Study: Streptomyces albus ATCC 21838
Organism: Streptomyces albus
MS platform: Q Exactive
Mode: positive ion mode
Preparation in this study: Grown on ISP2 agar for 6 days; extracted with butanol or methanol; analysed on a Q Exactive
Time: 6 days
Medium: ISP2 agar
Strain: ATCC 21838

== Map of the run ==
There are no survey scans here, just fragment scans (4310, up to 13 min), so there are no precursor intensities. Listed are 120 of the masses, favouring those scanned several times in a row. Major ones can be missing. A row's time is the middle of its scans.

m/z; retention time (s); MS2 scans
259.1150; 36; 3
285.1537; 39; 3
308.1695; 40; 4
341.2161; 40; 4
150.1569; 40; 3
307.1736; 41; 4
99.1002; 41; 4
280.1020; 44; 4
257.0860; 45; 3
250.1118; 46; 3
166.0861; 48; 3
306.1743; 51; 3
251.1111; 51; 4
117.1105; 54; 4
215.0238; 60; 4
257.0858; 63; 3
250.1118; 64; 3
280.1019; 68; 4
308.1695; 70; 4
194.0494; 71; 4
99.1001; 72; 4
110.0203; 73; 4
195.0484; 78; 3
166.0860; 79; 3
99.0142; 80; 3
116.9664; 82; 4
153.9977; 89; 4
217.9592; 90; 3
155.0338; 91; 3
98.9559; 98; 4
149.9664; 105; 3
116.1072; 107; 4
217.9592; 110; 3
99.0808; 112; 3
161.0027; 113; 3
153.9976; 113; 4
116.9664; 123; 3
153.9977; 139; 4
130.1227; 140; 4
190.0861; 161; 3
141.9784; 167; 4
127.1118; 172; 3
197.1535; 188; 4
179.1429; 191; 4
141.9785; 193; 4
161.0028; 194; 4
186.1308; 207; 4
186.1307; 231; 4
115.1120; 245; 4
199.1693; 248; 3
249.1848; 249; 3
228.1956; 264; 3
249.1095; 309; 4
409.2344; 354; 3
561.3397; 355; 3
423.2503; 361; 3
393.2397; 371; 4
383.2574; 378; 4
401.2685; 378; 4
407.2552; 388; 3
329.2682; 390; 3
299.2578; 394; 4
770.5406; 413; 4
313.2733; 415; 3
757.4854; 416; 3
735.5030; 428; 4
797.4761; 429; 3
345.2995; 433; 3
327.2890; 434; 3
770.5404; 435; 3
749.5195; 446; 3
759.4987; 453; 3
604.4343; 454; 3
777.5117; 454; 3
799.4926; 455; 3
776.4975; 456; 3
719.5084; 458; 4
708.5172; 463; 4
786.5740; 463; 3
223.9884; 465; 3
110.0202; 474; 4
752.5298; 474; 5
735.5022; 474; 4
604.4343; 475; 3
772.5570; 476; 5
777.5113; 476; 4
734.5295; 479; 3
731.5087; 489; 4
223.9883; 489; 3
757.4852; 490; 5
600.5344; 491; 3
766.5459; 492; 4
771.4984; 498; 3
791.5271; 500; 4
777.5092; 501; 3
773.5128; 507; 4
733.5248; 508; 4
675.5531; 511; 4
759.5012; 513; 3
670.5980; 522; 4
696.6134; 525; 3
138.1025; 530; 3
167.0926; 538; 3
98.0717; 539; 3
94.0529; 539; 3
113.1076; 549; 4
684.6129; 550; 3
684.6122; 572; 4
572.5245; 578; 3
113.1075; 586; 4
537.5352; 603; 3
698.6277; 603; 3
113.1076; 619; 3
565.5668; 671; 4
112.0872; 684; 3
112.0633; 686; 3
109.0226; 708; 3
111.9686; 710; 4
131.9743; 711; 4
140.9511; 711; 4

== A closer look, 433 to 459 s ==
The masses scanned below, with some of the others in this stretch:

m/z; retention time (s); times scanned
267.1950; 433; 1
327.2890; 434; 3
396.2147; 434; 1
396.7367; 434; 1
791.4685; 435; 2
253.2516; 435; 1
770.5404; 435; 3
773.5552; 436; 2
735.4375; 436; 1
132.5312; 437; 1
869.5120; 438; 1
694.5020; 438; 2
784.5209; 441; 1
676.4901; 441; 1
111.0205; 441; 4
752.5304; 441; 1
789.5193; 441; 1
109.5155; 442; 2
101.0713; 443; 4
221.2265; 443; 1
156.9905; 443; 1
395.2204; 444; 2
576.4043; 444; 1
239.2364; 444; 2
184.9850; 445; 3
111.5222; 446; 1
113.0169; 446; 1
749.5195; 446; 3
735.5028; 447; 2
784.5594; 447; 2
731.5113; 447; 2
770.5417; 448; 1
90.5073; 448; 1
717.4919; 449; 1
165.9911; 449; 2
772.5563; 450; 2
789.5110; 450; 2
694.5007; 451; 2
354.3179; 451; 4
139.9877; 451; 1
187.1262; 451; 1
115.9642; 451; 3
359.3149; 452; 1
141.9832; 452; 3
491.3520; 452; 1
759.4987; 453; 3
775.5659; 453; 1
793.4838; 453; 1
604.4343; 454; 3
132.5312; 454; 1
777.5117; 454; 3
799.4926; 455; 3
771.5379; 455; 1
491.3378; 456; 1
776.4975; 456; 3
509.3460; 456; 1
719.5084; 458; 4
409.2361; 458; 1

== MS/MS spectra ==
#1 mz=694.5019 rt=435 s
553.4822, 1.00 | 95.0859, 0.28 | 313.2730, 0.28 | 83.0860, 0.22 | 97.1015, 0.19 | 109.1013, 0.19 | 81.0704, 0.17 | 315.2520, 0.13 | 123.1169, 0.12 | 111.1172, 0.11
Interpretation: The ion is C36H73NO9P+. Confidence 0.99. Likely class: Glycerophospholipids.

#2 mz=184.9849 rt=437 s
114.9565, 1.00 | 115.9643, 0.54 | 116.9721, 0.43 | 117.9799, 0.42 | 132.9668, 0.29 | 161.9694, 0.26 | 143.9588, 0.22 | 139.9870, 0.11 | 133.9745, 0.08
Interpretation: Likely inorganic or metal-containing ion. Confidence 0.80.

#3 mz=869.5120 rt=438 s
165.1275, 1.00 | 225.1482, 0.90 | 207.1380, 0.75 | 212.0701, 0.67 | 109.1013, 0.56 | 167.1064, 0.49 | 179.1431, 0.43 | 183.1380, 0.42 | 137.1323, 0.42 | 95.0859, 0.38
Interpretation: Low-mass fragments fit 137.1323 C10H17+, 109.1013 C8H13+, 95.0859 C7H11+.

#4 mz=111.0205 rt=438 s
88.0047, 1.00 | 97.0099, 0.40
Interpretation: Best ion formula, uncertain: C2H8O3P+. A better scan would help confirm this. Much of the strong signal is not assigned to this ion.

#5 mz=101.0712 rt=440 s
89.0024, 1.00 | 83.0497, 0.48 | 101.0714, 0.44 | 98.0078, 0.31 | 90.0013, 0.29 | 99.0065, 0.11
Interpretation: Best ion formula, uncertain: C4H9N2O+. The call may need more than this one scan. Much of the strong signal is not assigned to this ion.

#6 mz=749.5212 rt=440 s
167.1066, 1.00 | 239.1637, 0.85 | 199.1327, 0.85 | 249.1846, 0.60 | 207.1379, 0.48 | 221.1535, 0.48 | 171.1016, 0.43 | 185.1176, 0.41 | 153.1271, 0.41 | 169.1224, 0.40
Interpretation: Peaks explained: 239.1637 C14H23O3+, 199.1327 C11H19O3+, 167.1066 C10H15O2+. Likely formula C43H72O10 ([M+H]+, ion C43H73O10+). Confidence 0.77.
Ranked candidates for C43H72O10 [M+H]+: 0.11 CCC(C(=O)O)C1OC(C(C)C(O)C(C)C(=O)C(CC)C2OC3(C=CCC4(CCC(C)(C5CCC(O)(CC)C(C)O5)O4)O3)C(C)CC2C)C(C)CC1C; 0.04 CCC(C(C)=O)C1CCC(C)C(C(C)C(O)C(C)C(=O)C(CC)C2OC3(C=CC(O)C4(CCC(C)(C5CCC(O)(CC)C(C)O5)O4)O3)C(C)CC2C)O1; 0.85 not listed

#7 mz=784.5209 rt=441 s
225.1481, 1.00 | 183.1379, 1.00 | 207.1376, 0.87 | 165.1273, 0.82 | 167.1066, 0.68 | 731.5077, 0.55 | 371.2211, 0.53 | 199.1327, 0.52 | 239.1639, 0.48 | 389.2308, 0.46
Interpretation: Peaks explained: 225.1481 C13H21O3+, 207.1376 C13H19O2+, 183.1379 C11H19O2+, 165.1273 C11H17O+. Best ion formula, uncertain: C42H74NO12+. Confidence 0.56.

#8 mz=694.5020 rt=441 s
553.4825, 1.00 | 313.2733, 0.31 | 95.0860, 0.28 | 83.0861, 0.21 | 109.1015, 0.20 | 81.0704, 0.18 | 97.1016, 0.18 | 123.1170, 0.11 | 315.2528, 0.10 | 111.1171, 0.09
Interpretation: Fragments: 553.4825 C34H65O5+, 313.2733 C19H37O3+, 95.0860 C7H11+, 83.0861 C6H11+. The ion is C36H73NO9P+. Confidence 0.99. Likely class: Glycerophospholipids.

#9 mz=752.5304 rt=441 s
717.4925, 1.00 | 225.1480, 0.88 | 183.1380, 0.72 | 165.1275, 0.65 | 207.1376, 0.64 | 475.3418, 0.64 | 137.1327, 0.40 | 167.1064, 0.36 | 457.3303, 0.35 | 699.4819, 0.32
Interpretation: Assigned product ions: 717.4925 C42H69O9+, 183.1380 C11H19O2+. Tentatively 17-Epi-deoxy(O-8)-salinomycin, CCC(C(=O)O)C1CCC(C)C(C(C)C(O)C(C)C(=O)C(CC)C2OC3(C=CCC4(CCC(C)(C5CCC(O)(CC)C(C)O5)O4)O3)C(C)CC2C)O1 or a related isomer (C42H70O10, [M+NH4]+). Confidence 0.52. Likely class: Prenol lipids.
Ranked candidates for C42H70O10 [M+NH4]+: 0.41 17-Epi-deoxy(O-8)-salinomycin, CCC(C(=O)O)C1CCC(C)C(C(C)C(O)C(C)C(=O)C(CC)C2OC3(C=CCC4(CCC(C)(C5CCC(O)(CC)C(C)O5)O4)O3)C(C)CC2C)O1; 0.10 CCC1CCC(C2(C)CCC3(O2)OC2(CCC3=O)OC(C(CC)C(=O)C(C)C(O)C(C)C3OC(C(CC)C(=O)O)CCC3C)C(C)CC2C)OC1C; 0.05 CCC(C=O)C1CCC(C)C(C(C)C(O)C(C)C(=O)C(CC)C2OC3(C=CC(O)C4(CCC(C)(C5CCC(O)(CC)C(C)O5)O4)O3)C(C)CC2C)O1; 0.04 CCC(CC(C)C(O)C(C)C1OC(C(CC)C(=O)O)CCC1C)C1OC2(C=CC(=O)C3(CCC(C)(C4CCC(O)(CC)C(C)O4)O3)O2)C(C)CC1C; 0.40 not listed

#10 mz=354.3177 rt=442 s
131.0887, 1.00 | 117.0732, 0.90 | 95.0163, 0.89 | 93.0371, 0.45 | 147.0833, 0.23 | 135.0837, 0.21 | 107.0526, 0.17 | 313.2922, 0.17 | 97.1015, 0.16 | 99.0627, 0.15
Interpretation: Low-mass fragments fit 97.1015 C7H13+.

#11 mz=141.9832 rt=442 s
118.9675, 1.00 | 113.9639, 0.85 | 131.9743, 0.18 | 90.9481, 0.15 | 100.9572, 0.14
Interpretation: Likely inorganic or metal-containing ion. Confidence 0.80.

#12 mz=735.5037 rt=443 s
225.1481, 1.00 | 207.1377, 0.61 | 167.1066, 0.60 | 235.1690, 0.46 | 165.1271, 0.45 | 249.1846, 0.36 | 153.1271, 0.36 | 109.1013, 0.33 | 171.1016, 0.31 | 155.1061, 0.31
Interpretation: Peaks explained: 249.1846 C16H25O2+, 235.1690 C15H23O2+, 225.1481 C13H21O3+, 207.1377 C13H19O2+, 167.1066 C10H15O2+, 165.1271 C11H17O+. Likely formula C42H70O10 ([M+H]+, ion C42H71O10+). Confidence 0.87.
Ranked candidates: 0.23 17-Epi-deoxy(O-8)-salinomycin, CCC(C(=O)O)C1CCC(C)C(C(C)C(O)C(C)C(=O)C(CC)C2OC3(C=CCC4(CCC(C)(C5CCC(O)(CC)C(C)O5)O4)O3)C(C)CC2C)O1 as [M+H]+; 0.10 CCC(C(=O)O)C1CCC(C)C(C(C)C(O)C(C)C(=O)C(CC)C2OC3(CCC(O)C4(CCC(C)(C5CCC(O)(CC)C(C)O5)O4)O3)C(C)CC2C)O1 as [M+H-H2O]+; 0.05 CCC1CCC(C2(C)CCC3(O2)OC2(CCC3=O)OC(C(CC)C(=O)C(C)C(O)C(C)C3OC(C(CC)C(=O)O)CCC3C)C(C)CC2C)OC1C as [M+H]+; 0.04 CCC(C(=O)O)C1CCC(C)C(C(C)CC(C)C(=O)C(CC)C2OC3(OC4(C=CC3O)CCC(C)(C3CCC(O)(CC)C(C)O3)O4)C(C)CC2C)O1 as [M+H]+; 0.03 CCC(CC(C)C(O)C(C)C1OC(C(CC)C(=O)O)CCC1C)C1OC2(C=CC(=O)C3(CCC(C)(C4CCC(O)(CC)C(C)O4)O3)O2)C(C)CC1C as [M+H]+; 0.55 not listed

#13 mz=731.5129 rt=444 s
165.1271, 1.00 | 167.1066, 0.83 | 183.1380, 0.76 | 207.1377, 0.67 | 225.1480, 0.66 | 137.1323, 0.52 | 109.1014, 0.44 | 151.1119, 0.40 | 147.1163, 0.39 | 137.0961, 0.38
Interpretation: Appears at about the same time as scan 6, and together they fit one molecule, C43H72O10, as [M+H]+ there and [M+H-H2O]+ here. That would make the ion C43H71O9+.
Ranked candidates for C43H72O10 [M+H-H2O]+: 0.24 CCC(C(=O)O)C1OC(C(C)C(O)C(C)C(=O)C(CC)C2OC3(C=CCC4(CCC(C)(C5CCC(O)(CC)C(C)O5)O4)O3)C(C)CC2C)C(C)CC1C; 0.05 CCC(C(=O)O)C1CCC(C)C(C(C)C(O)C(C)C(=O)C(CC)C2OC3(C=CC(O)C4(CCC(C)(C5CCC(C)(CC)C(C)O5)O4)O3)C(C)CC2C)O1; 0.71 not listed

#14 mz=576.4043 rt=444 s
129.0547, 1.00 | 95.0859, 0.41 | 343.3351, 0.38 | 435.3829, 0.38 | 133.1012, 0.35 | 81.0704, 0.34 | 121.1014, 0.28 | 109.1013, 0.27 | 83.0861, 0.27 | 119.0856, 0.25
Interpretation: Low-mass fragments fit 133.1012 C10H13+, 129.0547 C6H9O3+, 121.1014 C9H13+, 95.0859 C7H11+, 81.0704 C6H9+.

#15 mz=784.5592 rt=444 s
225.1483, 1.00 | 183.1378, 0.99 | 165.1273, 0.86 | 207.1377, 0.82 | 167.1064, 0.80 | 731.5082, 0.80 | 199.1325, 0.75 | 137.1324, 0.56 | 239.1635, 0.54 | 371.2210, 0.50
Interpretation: Low-mass fragments fit 137.1324 C10H17+.

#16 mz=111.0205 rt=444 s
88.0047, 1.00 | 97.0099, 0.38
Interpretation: Likely formula C2H7O3P ([M+H]+, ion C2H8O3P+). Much of the strong signal is not assigned to this ion.

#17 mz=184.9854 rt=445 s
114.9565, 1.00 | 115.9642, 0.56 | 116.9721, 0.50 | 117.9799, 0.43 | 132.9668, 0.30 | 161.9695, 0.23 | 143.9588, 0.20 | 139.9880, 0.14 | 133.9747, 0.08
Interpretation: Likely inorganic or metal-containing ion. Confidence 0.80.

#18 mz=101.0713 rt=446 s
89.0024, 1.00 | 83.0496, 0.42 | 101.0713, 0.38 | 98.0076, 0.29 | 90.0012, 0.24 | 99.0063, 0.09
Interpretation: Best ion formula, uncertain: C4H9N2O+. The call may need more than this one scan. Much of the strong signal is not assigned to this ion.

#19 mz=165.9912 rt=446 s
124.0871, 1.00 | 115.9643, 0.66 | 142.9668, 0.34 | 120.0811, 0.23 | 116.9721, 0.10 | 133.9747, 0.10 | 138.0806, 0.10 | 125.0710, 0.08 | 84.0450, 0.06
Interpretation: Unknown.

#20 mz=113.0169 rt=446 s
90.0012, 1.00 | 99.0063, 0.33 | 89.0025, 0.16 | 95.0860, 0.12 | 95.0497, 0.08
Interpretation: No confident match or formula.

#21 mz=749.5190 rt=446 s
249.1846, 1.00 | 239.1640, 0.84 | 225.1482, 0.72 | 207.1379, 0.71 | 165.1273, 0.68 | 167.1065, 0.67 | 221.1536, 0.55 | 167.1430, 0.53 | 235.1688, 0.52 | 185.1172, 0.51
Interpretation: Fragments: 249.1846 C16H25O2+, 239.1640 C14H23O3+, 225.1482 C13H21O3+. Likely formula C43H72O10 ([M+H]+, ion C43H73O10+). Confidence 0.77.
Ranked candidates for C43H72O10 [M+H]+: 0.11 CCC(C(=O)O)C1OC(C(C)C(O)C(C)C(=O)C(CC)C2OC3(C=CCC4(CCC(C)(C5CCC(O)(CC)C(C)O5)O4)O3)C(C)CC2C)C(C)CC1C; 0.04 CCC(C(C)=O)C1CCC(C)C(C(C)C(O)C(C)C(=O)C(CC)C2OC3(C=CC(O)C4(CCC(C)(C5CCC(O)(CC)C(C)O5)O4)O3)C(C)CC2C)O1; 0.85 not listed

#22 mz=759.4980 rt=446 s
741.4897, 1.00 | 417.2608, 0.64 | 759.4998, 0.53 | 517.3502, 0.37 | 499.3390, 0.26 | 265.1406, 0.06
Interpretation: Fragment formulas: 741.4897 C42H70NaO9+, 417.2608 C23H38NaO5+. Likely formula C42H72O10 ([M+Na]+, ion C42H72NaO10+). Confidence 0.98. Likely class: Prenol lipids.
Ranked candidates for C42H72O10 [M+Na]+: 0.12 CCC(C(=O)O)C1CCC(C)C(C(C)C(O)C(C)C(=O)C(CC)C2OC3(CCCC4(CCC(C)(C5CCC(O)(CC)C(C)O5)O4)O3)C(C)CC2C)O1; 0.09 CCC(C(=O)O)C1CCC(C)C(C(C)C(O)C(C)C(=O)C(CC)C2OC3(C=CCC4(CCC(C)(CCCC(O)(CC)C(C)O)O4)O3)C(C)CC2C)O1; 0.08 CCCCCC(OC(C)O)C1(C)CCC2(CC=CC3(OC(C(CC)C(=O)C(C)C(O)C(C)C4OC(C(CC)C(=O)O)CCC4C)C(C)CC3C)O2)O1; 0.71 not listed

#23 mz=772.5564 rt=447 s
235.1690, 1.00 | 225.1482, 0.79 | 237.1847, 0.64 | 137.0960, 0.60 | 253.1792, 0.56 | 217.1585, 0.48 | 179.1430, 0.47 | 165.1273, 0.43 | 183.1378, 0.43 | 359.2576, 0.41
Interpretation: Fragment formulas: 253.1792 C15H25O3+, 237.1847 C15H25O2+, 235.1690 C15H23O2+, 225.1482 C13H21O3+, 217.1585 C15H21O+, 137.0960 C9H13O+. Likely formula C42H74O11 ([M+NH4]+, ion C42H78NO11+). Confidence 0.95.

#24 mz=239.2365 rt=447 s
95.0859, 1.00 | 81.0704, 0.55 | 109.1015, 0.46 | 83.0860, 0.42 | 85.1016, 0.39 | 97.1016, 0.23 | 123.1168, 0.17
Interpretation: Fragment formulas: 109.1015 C8H13+, 97.1016 C7H13+, 95.0859 C7H11+, 85.1016 C6H13+, 83.0860 C6H11+, 81.0704 C6H9+. The ion is C16H31O+. Confidence 1.00. Likely class: Fatty Acyls.

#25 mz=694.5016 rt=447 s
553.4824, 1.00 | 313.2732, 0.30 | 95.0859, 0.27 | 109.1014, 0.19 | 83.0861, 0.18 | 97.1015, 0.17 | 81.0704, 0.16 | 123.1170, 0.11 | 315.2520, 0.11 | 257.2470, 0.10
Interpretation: Fragment formulas: 553.4824 C34H65O5+, 313.2732 C19H37O3+. The ion is C36H73NO9P+. Confidence 0.99. Likely class: Glycerophospholipids.

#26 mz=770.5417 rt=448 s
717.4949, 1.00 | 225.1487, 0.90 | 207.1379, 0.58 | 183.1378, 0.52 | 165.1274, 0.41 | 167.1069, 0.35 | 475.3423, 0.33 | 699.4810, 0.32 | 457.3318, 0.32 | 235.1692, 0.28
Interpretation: Assigned ions: 717.4949 C42H69O9+, 225.1487 C13H21O3+, 207.1379 C13H19O2+. Tentatively CCC(C(=O)O)C1CCC(C)C(C(C)C(O)C(C)C(=O)C(CC)C2OC3(CCC(O)C4(CCC(C)(C5CCC(O)(CC)C(C)O5)O4)O3)C(C)CC2C)O1 or a related isomer (C42H72O11, [M+NH4]+). Confidence 0.51. Likely class: Prenol lipids.
Ranked candidates for C42H72O11 [M+NH4]+: 0.41 CCC(C(=O)O)C1CCC(C)C(C(C)C(O)C(C)C(=O)C(CC)C2OC3(CCC(O)C4(CCC(C)(C5CCC(O)(CC)C(C)O5)O4)O3)C(C)CC2C)O1; 0.07 CCCCCC(OC(C)O)C1(C)CCC2(O1)OC1(CCC2=O)OC(C(CC)C(=O)C(C)C(O)C(C)C2OC(C(CC)C(=O)O)CCC2C)C(C)CC1C; 0.03 CCC(C(=O)O)C1CCCC(C(C)C(O)C(C)C(=O)C(CC)C2OC3(CCC(OC)C4(CCC(C)(C5CCC(O)(CC)C(C)O5)O4)O3)C(C)CC2C)O1; 0.49 not listed

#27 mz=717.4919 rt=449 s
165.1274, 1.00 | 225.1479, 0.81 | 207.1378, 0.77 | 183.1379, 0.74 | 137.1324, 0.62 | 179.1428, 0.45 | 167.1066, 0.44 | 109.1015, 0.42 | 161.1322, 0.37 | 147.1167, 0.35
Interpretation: Fragment formulas: 207.1378 C13H19O2+, 183.1379 C11H19O2+, 179.1428 C12H19O+, 167.1066 C10H15O2+, 165.1274 C11H17O+, 137.1324 C10H17+. Tentatively 17-Epi-deoxy(O-8)-salinomycin, CCC(C(=O)O)C1CCC(C)C(C(C)C(O)C(C)C(=O)C(CC)C2OC3(C=CCC4(CCC(C)(C5CCC(O)(CC)C(C)O5)O4)O3)C(C)CC2C)O1 or a related isomer (C42H70O10, [M+H-H2O]+). Confidence 0.51. Likely class: Prenol lipids.
Ranked candidates: 0.35 17-Epi-deoxy(O-8)-salinomycin, CCC(C(=O)O)C1CCC(C)C(C(C)C(O)C(C)C(=O)C(CC)C2OC3(C=CCC4(CCC(C)(C5CCC(O)(CC)C(C)O5)O4)O3)C(C)CC2C)O1 as [M+H-H2O]+; 0.12 CCC(C(=O)O)C1CCC(C)C(C(C)C(O)C(C)C(=O)C(CC)C2OC3(CCC(O)C4(CCC(C)(C5CCC(O)(CC)C(C)O5)O4)O3)C(C)CC2C)O1 as [M+H-2H2O]+; 0.05 CCC(CC(C)C(O)C(C)C1OC(C(CC)C(=O)O)CCC1C)C1OC2(C=CC(=O)C3(CCC(C)(C4CCC(O)(CC)C(C)O4)O3)O2)C(C)CC1C as [M+H-H2O]+; 0.04 CCC1CCC(C2(C)CCC3(O2)OC2(CCC3=O)OC(C(CC)C(=O)C(C)C(O)C(C)C3OC(C(CC)C(=O)O)CCC3C)C(C)CC2C)OC1C as [M+H-H2O]+; 0.44 not listed

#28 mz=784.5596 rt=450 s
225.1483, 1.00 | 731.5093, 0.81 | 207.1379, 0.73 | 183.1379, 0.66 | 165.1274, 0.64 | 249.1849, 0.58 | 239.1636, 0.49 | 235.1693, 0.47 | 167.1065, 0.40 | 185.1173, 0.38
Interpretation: No confident match or formula.

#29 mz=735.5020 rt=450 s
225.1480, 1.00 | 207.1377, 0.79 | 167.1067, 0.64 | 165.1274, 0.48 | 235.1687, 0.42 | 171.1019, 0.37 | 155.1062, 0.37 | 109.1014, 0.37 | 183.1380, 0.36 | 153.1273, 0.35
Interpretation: Appears at about the same time as scan 26, and together they fit one molecule, C42H72O11, as [M+NH4]+ there and [M+H-H2O]+ here. The ion is then C42H71O10+.
Ranked candidates: 0.23 17-Epi-deoxy(O-8)-salinomycin, CCC(C(=O)O)C1CCC(C)C(C(C)C(O)C(C)C(=O)C(CC)C2OC3(C=CCC4(CCC(C)(C5CCC(O)(CC)C(C)O5)O4)O3)C(C)CC2C)O1 as [M+H]+; 0.10 CCC(C(=O)O)C1CCC(C)C(C(C)C(O)C(C)C(=O)C(CC)C2OC3(CCC(O)C4(CCC(C)(C5CCC(O)(CC)C(C)O5)O4)O3)C(C)CC2C)O1 as [M+H-H2O]+; 0.05 CCC1CCC(C2(C)CCC3(O2)OC2(CCC3=O)OC(C(CC)C(=O)C(C)C(O)C(C)C3OC(C(CC)C(=O)O)CCC3C)C(C)CC2C)OC1C as [M+H]+; 0.04 CCC(C(=O)O)C1CCC(C)C(C(C)CC(C)C(=O)C(CC)C2OC3(OC4(C=CC3O)CCC(C)(C3CCC(O)(CC)C(C)O3)O4)C(C)CC2C)O1 as [M+H]+; 0.03 CCC(CC(C)C(O)C(C)C1OC(C(CC)C(=O)O)CCC1C)C1OC2(C=CC(=O)C3(CCC(C)(C4CCC(O)(CC)C(C)O4)O3)O2)C(C)CC1C as [M+H]+; 0.55 not listed

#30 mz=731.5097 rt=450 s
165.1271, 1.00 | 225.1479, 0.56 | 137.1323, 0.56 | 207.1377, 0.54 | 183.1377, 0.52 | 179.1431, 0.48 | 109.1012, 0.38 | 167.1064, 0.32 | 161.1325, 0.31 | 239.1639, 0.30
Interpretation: Appears at about the same time as scan 6, and together they fit one molecule, C43H72O10, as [M+H]+ there and [M+H-H2O]+ here. So this ion is probably C43H71O9+.
Ranked candidates for C43H72O10 [M+H-H2O]+: 0.24 CCC(C(=O)O)C1OC(C(C)C(O)C(C)C(=O)C(CC)C2OC3(C=CCC4(CCC(C)(C5CCC(O)(CC)C(C)O5)O4)O3)C(C)CC2C)C(C)CC1C; 0.05 CCC(C(=O)O)C1CCC(C)C(C(C)C(O)C(C)C(=O)C(CC)C2OC3(C=CC(O)C4(CCC(C)(C5CCC(C)(CC)C(C)O5)O4)O3)C(C)CC2C)O1; 0.71 not listed

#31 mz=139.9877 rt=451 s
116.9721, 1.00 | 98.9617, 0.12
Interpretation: Likely inorganic or metal-containing ion. Confidence 0.80.

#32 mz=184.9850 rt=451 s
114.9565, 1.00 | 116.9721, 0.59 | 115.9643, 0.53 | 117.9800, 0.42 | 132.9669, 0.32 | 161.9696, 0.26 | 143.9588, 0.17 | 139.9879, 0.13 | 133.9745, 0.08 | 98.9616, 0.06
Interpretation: Likely inorganic or metal-containing ion. Confidence 0.80.

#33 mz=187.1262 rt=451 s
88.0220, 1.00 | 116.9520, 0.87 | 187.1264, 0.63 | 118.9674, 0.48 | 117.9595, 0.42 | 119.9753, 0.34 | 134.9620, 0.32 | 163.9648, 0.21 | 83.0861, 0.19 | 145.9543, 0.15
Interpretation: Fragments: 88.0220 C3H6NS+, 83.0861 C6H11+. Best ion formula, uncertain: C9H19N2S+. Much of the strong signal is not assigned to this ion.

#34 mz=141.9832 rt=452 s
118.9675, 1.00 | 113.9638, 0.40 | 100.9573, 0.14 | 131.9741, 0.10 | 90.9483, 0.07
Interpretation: Likely inorganic or metal-containing ion. Confidence 0.80.

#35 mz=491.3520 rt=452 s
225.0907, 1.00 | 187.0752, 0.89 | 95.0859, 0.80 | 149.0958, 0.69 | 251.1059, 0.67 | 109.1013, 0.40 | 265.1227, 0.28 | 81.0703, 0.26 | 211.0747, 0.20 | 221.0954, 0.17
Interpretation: Fragments: 225.0907 C15H13O2+, 187.0752 C12H11O2+, 95.0859 C7H11+. Best ion formula, uncertain: C33H47O3+. Confidence 0.76.

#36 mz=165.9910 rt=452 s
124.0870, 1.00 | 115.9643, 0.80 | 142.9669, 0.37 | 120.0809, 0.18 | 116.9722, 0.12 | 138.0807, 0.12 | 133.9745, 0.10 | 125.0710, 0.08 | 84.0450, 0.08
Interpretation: No annotation.

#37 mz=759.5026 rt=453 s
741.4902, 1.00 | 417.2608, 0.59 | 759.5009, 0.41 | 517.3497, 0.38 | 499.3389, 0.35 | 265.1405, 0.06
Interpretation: Likely formula C42H72O10 ([M+Na]+, ion C42H72NaO10+). Confidence 0.98. Likely class: Prenol lipids.
Ranked candidates for C42H72O10 [M+Na]+: 0.12 CCC(C(=O)O)C1CCC(C)C(C(C)C(O)C(C)C(=O)C(CC)C2OC3(CCCC4(CCC(C)(C5CCC(O)(CC)C(C)O5)O4)O3)C(C)CC2C)O1; 0.09 CCC(C(=O)O)C1CCC(C)C(C(C)C(O)C(C)C(=O)C(CC)C2OC3(C=CCC4(CCC(C)(CCCC(O)(CC)C(C)O)O4)O3)C(C)CC2C)O1; 0.08 CCCCCC(OC(C)O)C1(C)CCC2(CC=CC3(OC(C(CC)C(=O)C(C)C(O)C(C)C4OC(C(CC)C(=O)O)CCC4C)C(C)CC3C)O2)O1; 0.71 not listed

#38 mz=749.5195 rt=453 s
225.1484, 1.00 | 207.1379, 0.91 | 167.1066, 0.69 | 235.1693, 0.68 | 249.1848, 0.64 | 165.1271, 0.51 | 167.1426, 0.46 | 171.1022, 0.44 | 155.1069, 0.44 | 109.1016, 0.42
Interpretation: Assigned ions: 225.1484 C13H21O3+, 207.1379 C13H19O2+, 167.1066 C10H15O2+. Likely formula C43H72O10 ([M+H]+, ion C43H73O10+). Confidence 0.77.
Ranked candidates for C43H72O10 [M+H]+: 0.11 CCC(C(=O)O)C1OC(C(C)C(O)C(C)C(=O)C(CC)C2OC3(C=CCC4(CCC(C)(C5CCC(O)(CC)C(C)O5)O4)O3)C(C)CC2C)C(C)CC1C; 0.04 CCC(C(C)=O)C1CCC(C)C(C(C)C(O)C(C)C(=O)C(CC)C2OC3(C=CC(O)C4(CCC(C)(C5CCC(O)(CC)C(C)O5)O4)O3)C(C)CC2C)O1; 0.85 not listed

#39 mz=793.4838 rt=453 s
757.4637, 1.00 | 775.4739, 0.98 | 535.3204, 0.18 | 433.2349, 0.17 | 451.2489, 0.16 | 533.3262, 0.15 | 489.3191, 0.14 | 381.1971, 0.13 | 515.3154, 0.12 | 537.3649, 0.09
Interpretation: Comes out with scan 23, and together they fit one molecule, C42H74O11, as [M+NH4]+ there and [M+K]+ here. So this ion is probably C42H74KO11+.

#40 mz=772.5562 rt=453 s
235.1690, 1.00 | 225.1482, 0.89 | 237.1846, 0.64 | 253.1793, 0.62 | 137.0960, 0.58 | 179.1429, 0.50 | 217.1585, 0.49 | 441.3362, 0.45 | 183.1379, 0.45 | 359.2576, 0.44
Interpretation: Peaks explained: 235.1690 C15H23O2+, 225.1482 C13H21O3+. Likely formula C42H74O11 ([M+NH4]+, ion C42H78NO11+). Confidence 0.95.

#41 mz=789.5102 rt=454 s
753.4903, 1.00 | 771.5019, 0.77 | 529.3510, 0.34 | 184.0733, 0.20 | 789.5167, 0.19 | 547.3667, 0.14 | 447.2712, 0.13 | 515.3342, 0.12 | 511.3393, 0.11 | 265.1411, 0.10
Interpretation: Losses from the precursor: H2O to 771.5019, 2 H2O to 753.4903.

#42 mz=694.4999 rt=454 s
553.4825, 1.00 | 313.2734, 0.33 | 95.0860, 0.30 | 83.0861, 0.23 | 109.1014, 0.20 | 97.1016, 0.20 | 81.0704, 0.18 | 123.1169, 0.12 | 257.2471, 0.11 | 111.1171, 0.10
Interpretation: The ion is C36H73NO9P+. Confidence 0.99. Likely class: Glycerophospholipids.

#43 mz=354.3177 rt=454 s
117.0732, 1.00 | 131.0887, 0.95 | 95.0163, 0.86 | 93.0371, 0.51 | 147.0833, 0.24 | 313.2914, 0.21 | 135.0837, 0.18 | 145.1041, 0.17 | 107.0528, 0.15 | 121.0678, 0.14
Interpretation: Not annotated.

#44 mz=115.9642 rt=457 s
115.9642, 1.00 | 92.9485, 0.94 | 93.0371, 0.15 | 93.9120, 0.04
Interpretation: Likely inorganic or metal-containing ion. Confidence 0.65.

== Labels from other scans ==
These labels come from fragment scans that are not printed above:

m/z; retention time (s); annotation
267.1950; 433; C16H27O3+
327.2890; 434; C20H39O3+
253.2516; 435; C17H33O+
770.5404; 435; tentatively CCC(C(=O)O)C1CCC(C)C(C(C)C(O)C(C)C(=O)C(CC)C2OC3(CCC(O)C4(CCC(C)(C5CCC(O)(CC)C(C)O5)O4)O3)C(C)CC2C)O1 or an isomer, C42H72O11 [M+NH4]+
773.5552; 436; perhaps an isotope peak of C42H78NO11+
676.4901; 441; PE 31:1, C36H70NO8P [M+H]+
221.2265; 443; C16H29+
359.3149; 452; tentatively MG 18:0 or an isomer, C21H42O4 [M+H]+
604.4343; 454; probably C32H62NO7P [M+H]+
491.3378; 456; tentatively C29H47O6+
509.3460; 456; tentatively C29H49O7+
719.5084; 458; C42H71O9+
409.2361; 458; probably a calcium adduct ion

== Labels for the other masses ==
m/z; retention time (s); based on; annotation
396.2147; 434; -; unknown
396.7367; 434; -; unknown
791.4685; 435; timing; probably [M+K]+ of the molecule that gives 770.5404 (C42H72O11)
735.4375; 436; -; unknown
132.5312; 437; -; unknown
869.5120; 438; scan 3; unknown
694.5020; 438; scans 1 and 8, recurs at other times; C36H73NO9P+ (perhaps background, or a peak's tail)
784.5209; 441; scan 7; tentatively C42H74NO12+
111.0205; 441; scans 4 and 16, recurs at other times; probably C2H7O3P [M+H]+ (the spectrum may be mixed) (perhaps background, or a peak's tail)
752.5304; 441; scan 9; tentatively 17-Epi-deoxy(O-8)-salinomycin or an isomer, C42H70O10 [M+NH4]+
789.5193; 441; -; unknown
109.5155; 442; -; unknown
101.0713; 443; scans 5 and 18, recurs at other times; tentatively C4H9N2O+ (the spectrum may be mixed) (perhaps background, or a peak's tail)
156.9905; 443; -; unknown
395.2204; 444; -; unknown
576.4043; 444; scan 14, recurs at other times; unknown (perhaps background, or a peak's tail)
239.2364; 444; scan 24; C16H31O+
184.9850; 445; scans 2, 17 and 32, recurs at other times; probably an inorganic or metal-containing ion (perhaps background, or a peak's tail)
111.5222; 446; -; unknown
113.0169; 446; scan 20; unknown
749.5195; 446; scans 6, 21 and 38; probably C43H72O10 [M+H]+
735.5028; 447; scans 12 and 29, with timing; probably [M+H-H2O]+ of the molecule that gives 770.5417 (C42H72O11)
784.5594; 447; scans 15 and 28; unknown
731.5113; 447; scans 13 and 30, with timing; probably [M+H-H2O]+ of the molecule that gives 749.5195 (C43H72O10)
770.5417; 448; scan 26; tentatively CCC(C(=O)O)C1CCC(C)C(C(C)C(O)C(C)C(=O)C(CC)C2OC3(CCC(O)C4(CCC(C)(C5CCC(O)(CC)C(C)O5)O4)O3)C(C)CC2C)O1 or an isomer, C42H72O11 [M+NH4]+
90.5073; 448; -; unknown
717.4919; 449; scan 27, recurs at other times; tentatively 17-Epi-deoxy(O-8)-salinomycin or an isomer, C42H70O10 [M+H-H2O]+ (perhaps background, or a peak's tail)
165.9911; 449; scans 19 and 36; unknown
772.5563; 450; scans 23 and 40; probably C42H74O11 [M+NH4]+
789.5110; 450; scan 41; unknown
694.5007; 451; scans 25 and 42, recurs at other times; C36H73NO9P+ (perhaps background, or a peak's tail)
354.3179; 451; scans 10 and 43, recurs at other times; unknown (perhaps background, or a peak's tail)
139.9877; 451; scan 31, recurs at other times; probably an inorganic or metal-containing ion (perhaps background, or a peak's tail)
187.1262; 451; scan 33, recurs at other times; tentatively C9H19N2S+ (the spectrum may be mixed) (perhaps background, or a peak's tail)
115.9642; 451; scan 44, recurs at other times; probably an inorganic or metal-containing ion (perhaps background, or a peak's tail)
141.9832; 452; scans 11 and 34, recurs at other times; probably an inorganic or metal-containing ion (perhaps background, or a peak's tail)
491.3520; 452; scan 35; tentatively C33H47O3+
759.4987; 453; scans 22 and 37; probably C42H72O10 [M+Na]+
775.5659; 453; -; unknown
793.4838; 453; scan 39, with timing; probably [M+K]+ of the molecule that gives 772.5563 (C42H74O11)
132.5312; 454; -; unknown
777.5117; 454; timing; probably [M+Na]+ of the molecule that gives 772.5563 (C42H74O11)
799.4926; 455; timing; probably [M+2Na-H]+ of the molecule that gives 772.5563 (C42H74O11)
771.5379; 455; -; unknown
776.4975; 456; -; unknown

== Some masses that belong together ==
- At 435 s, 2 masses probably come from one molecule, tentatively CCC(C(=O)O)C1CCC(C)C(C(C)C(O)C(C)C(=O)C(CC)C2OC3(CCC(O)C4(CCC(C)(C5CCC(O)(CC)C(C)O5)O4)O3)C(C)CC2C)O1 or an isomer (C42H72O11): 770.5404 [M+NH4]+ and 791.4685 [M+K]+.
- At 446 s, 2 masses probably come from one molecule, C43H72O10: 749.5195 [M+H]+ and 731.5113 [M+H-H2O]+.
- At 448 s, 2 masses probably come from one molecule, tentatively CCC(C(=O)O)C1CCC(C)C(C(C)C(O)C(C)C(=O)C(CC)C2OC3(CCC(O)C4(CCC(C)(C5CCC(O)(CC)C(C)O5)O4)O3)C(C)CC2C)O1 or an isomer (C42H72O11): 770.5417 [M+NH4]+ and 735.5028 [M+H-H2O]+.
- At 450 s, 4 masses probably come from one molecule, C42H74O11: 772.5563 [M+NH4]+, 777.5117 [M+Na]+, 793.4838 [M+K]+ and 799.4926 [M+2Na-H]+.